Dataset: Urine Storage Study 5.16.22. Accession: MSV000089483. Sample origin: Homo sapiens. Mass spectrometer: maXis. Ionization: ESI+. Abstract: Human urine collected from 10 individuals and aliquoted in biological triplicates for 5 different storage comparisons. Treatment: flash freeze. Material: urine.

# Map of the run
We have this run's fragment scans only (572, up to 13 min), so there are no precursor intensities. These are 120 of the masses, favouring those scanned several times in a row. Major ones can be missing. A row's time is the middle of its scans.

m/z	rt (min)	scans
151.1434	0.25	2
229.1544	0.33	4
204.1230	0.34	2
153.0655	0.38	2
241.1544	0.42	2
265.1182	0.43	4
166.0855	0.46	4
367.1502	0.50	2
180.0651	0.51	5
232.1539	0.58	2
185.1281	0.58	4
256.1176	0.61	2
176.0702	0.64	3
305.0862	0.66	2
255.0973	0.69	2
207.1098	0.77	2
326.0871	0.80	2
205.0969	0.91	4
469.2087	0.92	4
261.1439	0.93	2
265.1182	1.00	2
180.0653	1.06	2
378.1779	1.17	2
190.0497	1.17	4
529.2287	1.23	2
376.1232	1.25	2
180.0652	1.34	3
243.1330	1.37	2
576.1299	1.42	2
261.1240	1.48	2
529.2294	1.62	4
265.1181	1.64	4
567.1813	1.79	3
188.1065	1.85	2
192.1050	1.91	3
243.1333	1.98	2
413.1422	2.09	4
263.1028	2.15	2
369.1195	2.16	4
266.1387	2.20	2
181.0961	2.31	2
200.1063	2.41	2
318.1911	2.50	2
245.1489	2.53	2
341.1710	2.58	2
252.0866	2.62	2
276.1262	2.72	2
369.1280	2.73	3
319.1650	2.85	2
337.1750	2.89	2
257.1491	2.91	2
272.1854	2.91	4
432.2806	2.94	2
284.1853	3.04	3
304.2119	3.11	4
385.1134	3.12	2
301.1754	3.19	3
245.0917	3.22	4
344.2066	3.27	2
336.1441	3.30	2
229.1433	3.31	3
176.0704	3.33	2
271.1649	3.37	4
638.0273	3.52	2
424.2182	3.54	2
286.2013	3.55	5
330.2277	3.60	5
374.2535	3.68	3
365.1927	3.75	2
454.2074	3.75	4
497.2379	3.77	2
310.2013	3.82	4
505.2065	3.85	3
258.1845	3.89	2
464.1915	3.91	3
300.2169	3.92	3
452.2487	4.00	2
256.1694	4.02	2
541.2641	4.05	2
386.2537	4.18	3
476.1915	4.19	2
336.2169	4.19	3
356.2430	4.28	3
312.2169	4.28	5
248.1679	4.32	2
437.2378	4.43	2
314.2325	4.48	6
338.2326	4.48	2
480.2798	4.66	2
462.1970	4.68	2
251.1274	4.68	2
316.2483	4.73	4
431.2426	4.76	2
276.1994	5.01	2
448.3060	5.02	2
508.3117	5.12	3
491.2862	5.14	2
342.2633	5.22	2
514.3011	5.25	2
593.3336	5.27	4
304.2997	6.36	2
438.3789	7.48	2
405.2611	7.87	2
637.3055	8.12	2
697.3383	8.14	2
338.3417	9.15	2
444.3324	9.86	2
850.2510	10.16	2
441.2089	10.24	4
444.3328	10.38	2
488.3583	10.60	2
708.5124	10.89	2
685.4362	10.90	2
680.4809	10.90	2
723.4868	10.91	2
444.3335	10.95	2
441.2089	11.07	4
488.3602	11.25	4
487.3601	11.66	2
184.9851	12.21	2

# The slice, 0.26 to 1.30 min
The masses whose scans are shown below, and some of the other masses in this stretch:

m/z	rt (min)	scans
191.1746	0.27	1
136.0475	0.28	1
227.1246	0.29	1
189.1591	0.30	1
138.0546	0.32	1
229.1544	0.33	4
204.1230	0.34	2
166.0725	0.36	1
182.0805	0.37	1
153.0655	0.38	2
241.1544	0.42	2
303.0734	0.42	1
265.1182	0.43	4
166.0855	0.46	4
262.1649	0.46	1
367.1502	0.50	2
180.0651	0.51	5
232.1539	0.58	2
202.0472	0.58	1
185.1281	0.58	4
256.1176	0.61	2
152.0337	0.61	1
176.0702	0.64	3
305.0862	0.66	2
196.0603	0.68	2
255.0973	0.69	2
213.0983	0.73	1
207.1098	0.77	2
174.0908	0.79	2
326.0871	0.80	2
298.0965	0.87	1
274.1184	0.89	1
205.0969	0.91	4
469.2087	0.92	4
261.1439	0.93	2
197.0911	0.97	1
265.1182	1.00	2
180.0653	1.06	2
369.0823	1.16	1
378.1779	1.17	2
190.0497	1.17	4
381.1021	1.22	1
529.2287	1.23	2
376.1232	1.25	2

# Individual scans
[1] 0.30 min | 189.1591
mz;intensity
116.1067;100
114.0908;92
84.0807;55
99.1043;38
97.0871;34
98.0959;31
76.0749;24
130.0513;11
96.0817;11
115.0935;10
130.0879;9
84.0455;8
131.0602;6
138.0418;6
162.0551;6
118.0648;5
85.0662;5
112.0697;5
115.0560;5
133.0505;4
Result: The ion is C9H21N2O2+.

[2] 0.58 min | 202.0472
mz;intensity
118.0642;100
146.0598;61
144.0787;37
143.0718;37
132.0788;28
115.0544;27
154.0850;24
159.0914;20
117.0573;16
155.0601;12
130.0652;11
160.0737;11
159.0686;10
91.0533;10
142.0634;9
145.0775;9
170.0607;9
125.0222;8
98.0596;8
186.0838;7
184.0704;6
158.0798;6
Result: Likely Hippuric acid, O=C(O)CNC(=O)c1ccccc1 (C9H9NO3, [M+Na]+). Likely class: Benzene and substituted derivatives. This ion alone may not settle the call.

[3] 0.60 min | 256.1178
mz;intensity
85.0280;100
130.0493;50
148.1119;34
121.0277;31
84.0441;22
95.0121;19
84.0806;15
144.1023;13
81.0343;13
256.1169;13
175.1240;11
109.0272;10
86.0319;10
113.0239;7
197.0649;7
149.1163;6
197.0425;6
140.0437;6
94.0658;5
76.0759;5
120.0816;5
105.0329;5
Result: Tentatively 2-furoylcarnitine, C[N+](C)(C)CC(CC(=O)[O-])OC(=O)c1ccco1 (C12H17NO5, [M+H]+).
Candidates for C12H17NO5 [M+H]+, with the chance of each:
2-furoylcarnitine, C[N+](C)(C)CC(CC(=O)[O-])OC(=O)c1ccco1: 0.54
none of these: 0.46

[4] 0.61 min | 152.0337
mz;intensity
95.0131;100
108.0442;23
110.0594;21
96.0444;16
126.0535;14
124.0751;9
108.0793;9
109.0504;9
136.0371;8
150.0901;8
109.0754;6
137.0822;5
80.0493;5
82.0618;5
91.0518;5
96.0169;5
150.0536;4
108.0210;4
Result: The ion is C7H6NO3+.
Candidates, with the chance of each:
N-(2-furoyl)glycine, O=C(O)CNC(=O)c1ccco1 as [M+H-H2O]+: 0.21
cyanomethyl furan-3-carboxylate, N#CCOC(=O)c1ccoc1 as [M+H]+: 0.05
none of these: 0.74

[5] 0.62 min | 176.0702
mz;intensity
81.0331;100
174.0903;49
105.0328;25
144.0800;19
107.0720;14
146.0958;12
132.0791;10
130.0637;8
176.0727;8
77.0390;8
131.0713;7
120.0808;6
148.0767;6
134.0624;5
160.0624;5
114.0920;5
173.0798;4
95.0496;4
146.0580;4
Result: Ion C10H10NO2+, likely [M+H]+ of C10H9NO2; structure open.
Candidates for C10H9NO2 [M+H]+, with the chance of each:
O=Cc1cccn1Cc1ccco1: 0.41
1-(furan-2-yl)-N-(furan-2-ylmethyl)methanimine, C(=NCc1ccco1)c1ccco1: 0.03
none of these: 0.56

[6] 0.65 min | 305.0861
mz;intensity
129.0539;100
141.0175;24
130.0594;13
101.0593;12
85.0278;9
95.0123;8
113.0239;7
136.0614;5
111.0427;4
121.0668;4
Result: Ion formula probably C12H17O9+. This scan alone may not settle the call.

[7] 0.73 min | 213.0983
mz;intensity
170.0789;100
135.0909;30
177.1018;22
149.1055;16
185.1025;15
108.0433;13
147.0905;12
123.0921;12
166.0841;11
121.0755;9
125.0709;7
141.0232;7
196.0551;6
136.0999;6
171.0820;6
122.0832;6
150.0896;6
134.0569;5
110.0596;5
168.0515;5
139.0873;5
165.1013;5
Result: Tentatively CN(C=O)c1c(N)n(C)c(=O)n(C)c1=O (C8H12N4O3, [M+H]+).
Candidates for C8H12N4O3 [M+H]+, with the chance of each:
CN(C=O)c1c(N)n(C)c(=O)n(C)c1=O: 0.62
none of these: 0.38

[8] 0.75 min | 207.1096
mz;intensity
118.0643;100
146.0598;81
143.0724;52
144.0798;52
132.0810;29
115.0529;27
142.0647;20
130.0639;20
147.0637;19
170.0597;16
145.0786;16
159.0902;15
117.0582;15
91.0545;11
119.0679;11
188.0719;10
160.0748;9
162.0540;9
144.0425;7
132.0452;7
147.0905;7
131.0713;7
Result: Ion formula probably C9H16N2NaO2+. This ion alone may not settle the call.

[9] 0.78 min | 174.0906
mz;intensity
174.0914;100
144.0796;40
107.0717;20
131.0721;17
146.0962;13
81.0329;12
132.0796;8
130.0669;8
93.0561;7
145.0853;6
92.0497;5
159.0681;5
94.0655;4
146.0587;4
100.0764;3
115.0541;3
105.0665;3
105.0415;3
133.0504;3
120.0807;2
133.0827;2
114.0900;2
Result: The ion is C11H12NO+.
Candidates, with the chance of each:
C[n+]1cccc(Cc2ccco2)c1 as [M]+ (in silico): 0.06
5-(furan-2-ylmethyl)-2-methylpyridine, Cc1ccc(Cc2ccco2)cn1 as [M+H]+: 0.04
none of these: 0.90

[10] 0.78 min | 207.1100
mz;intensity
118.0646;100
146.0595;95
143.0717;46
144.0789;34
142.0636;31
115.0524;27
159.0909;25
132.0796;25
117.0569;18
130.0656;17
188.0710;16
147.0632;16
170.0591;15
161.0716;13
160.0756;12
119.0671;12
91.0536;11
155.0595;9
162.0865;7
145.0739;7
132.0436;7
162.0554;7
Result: The ion is C9H16N2NaO2+. This ion alone may not settle the call.

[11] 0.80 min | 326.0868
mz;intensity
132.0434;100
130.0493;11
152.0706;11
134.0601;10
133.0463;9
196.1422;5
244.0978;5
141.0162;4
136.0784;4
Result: Ion C14H16NO8+, likely [M+H]+ of C14H15NO8; structure open.
Candidates for C14H15NO8 [M+H]+, with the chance of each:
O=C1Nc2ccccc2C1OC1OC(C(=O)O)C(O)C(O)C1O (in silico): 0.20
Dihyroxy-1H-indole glucuronide I, O=C(O)C1OC(Oc2cc3[nH]ccc3cc2O)C(O)C(O)C1O: 0.04
none of these: 0.76

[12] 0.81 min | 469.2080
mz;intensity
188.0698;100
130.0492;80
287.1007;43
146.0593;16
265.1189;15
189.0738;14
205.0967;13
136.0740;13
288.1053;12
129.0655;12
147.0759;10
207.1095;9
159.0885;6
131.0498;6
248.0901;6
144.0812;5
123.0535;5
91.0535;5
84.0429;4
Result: Ion formula probably C24H29N4O6+. Likely class: Carboxylic acids and derivatives. This scan alone may not settle the call.

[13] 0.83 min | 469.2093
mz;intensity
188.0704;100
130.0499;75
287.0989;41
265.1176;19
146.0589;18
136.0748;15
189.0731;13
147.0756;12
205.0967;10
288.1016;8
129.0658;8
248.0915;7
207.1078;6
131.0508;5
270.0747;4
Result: Ion formula probably C24H29N4O6+. Likely class: Carboxylic acids and derivatives. This scan alone may not settle the call.

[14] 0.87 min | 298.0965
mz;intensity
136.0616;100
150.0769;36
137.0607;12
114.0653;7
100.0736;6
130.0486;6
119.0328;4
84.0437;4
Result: Likely 5'-methylthioadenosine, CSCC1OC(n2cnc3c(N)ncnc32)C(O)C1O or a close isomer (C11H15N5O3S, [M+H]+).
Candidates for C11H15N5O3S [M+H]+, with the chance of each:
5'-methylthioadenosine, CSCC1OC(n2cnc3c(N)ncnc32)C(O)C1O: 0.38
none of these: 0.62

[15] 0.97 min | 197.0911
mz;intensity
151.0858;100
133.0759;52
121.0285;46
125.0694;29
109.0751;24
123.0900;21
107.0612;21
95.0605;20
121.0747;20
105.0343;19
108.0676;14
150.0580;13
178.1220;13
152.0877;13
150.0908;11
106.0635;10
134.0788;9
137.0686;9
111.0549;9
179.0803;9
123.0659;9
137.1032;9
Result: Ion formula probably C9H13N2O3+.

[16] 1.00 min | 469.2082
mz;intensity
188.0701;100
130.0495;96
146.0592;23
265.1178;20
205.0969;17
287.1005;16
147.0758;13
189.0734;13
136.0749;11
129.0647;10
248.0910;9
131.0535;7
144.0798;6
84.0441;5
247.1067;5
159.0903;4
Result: Ion formula probably C24H29N4O6+. Likely class: Carboxylic acids and derivatives.

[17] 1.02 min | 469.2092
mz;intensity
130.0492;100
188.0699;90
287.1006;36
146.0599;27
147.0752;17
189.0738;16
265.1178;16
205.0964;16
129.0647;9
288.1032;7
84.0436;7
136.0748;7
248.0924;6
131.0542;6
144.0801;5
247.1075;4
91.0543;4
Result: Ion formula probably C24H29N4O6+. Likely class: Carboxylic acids and derivatives. This scan alone may not settle the call.

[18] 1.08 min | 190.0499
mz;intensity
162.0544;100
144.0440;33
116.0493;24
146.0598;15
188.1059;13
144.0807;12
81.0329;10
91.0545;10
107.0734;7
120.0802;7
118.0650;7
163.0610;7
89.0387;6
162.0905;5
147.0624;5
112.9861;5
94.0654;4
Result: Ion C10H8NO3+, likely [M+H]+ of C10H7NO3; structure open.

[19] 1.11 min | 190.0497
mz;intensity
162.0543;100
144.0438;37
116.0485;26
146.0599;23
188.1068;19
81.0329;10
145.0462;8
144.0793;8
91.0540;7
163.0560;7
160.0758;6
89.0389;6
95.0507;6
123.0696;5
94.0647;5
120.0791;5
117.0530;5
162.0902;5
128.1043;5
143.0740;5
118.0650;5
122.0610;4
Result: Likely Kynurenic acid, O=C(O)c1cc(=O)c2ccccc2[nH]1 (C10H7NO3, [M+H]+).
Candidates for C10H7NO3 [M+H]+, with the chance of each:
Kynurenic acid, O=C(O)c1cc(=O)c2ccccc2[nH]1: 0.73
8-hydroxy-2-quinolinecarboxylic acid, O=C(O)c1ccc2cccc(O)c2n1: 0.05
none of these: 0.22

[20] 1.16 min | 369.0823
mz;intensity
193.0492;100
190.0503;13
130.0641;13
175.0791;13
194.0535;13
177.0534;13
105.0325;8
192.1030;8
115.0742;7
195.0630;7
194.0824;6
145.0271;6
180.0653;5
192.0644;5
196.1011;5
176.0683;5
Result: Losses from the precursor: C6H8O6 to 193.0492. Fragments with one fitting formula: 130.0641 C9H8N+.

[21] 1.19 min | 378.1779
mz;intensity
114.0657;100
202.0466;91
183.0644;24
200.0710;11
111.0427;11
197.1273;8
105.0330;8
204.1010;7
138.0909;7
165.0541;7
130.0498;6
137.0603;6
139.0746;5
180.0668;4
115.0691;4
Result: Fragments with one fitting formula: 138.0909 C8H12NO+, 130.0498 C5H8NO3+, 114.0657 C4H8N3O+.

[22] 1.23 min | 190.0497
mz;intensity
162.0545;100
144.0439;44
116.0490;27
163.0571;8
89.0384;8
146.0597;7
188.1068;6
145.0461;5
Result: Likely Kynurenic acid, O=C(O)c1cc(=O)c2ccccc2[nH]1 (C10H7NO3, [M+H]+). Likely class: Quinolines and derivatives.
Candidates for C10H7NO3 [M+H]+, with the chance of each:
Kynurenic acid, O=C(O)c1cc(=O)c2ccccc2[nH]1: 0.77
8-hydroxy-2-quinolinecarboxylic acid, O=C(O)c1ccc2cccc(O)c2n1: 0.05
none of these: 0.18

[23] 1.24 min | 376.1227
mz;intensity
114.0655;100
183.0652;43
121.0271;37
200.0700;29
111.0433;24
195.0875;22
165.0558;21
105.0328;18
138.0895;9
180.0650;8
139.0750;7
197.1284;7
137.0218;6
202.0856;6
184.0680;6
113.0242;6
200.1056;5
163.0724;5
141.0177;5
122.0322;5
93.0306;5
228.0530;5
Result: Ion formula probably C15H22NO10+.

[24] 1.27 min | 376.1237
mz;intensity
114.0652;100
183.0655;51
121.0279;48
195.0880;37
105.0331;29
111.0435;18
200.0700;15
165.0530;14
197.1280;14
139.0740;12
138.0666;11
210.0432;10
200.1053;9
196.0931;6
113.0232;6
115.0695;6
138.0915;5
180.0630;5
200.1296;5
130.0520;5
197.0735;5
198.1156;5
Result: Ion formula probably C15H22NO10+.

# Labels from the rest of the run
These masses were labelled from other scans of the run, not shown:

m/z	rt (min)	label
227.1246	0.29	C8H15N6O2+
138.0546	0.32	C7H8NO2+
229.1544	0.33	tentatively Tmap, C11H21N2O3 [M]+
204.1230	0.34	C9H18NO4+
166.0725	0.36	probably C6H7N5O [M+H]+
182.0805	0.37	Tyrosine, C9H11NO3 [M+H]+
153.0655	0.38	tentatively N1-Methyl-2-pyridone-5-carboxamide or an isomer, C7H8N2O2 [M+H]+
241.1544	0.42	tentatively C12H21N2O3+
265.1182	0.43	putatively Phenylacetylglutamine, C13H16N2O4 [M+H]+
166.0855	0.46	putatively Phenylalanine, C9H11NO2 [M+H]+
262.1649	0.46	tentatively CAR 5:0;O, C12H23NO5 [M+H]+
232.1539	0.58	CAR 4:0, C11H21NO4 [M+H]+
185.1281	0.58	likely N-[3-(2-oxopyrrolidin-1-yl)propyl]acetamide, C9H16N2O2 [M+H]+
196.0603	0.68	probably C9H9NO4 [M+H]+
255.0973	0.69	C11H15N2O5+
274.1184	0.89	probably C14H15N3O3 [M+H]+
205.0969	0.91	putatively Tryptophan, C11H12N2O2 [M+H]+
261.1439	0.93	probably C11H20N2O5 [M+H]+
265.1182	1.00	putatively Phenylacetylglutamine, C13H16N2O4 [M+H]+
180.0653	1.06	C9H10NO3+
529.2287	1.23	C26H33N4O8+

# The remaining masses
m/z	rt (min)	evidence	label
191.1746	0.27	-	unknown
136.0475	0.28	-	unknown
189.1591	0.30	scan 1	C9H21N2O2+
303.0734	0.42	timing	probably [M+K]+ of the molecule that gives 265.1182 (putatively Phenylacetylglutamine)
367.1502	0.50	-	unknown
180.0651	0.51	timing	probably [M+H]+ of the molecule that gives 202.0472 (likely Hippuric acid)
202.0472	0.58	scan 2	likely Hippuric acid, C9H9NO3 [M+Na]+
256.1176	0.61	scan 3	tentatively 2-furoylcarnitine, C12H17NO5 [M+H]+
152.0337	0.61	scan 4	C7H6NO3+
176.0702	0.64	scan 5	probably C10H9NO2 [M+H]+
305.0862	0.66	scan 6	tentatively C12H17O9+
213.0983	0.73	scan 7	tentatively CN(C=O)c1c(N)n(C)c(=O)n(C)c1=O, C8H12N4O3 [M+H]+
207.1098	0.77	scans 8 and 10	tentatively C9H16N2NaO2+
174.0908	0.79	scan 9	C11H12NO+
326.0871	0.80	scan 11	probably C14H15NO8 [M+H]+
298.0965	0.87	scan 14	likely 5'-methylthioadenosine or an isomer, C11H15N5O3S [M+H]+
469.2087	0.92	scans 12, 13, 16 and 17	tentatively C24H29N4O6+
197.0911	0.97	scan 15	tentatively C9H13N2O3+
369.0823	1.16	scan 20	unknown
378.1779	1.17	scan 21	unknown
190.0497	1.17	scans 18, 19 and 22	likely Kynurenic acid, C10H7NO3 [M+H]+
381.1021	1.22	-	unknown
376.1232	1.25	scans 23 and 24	tentatively C15H22NO10+

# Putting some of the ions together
- At 0.43 min, 2 masses probably come from one molecule, putatively Phenylacetylglutamine (C13H16N2O4): 265.1182 [M+H]+ and 303.0734 [M+K]+.
- At 0.58 min, 2 masses probably come from one molecule, likely Hippuric acid (C9H9NO3): 202.0472 [M+Na]+ and 180.0651 [M+H]+.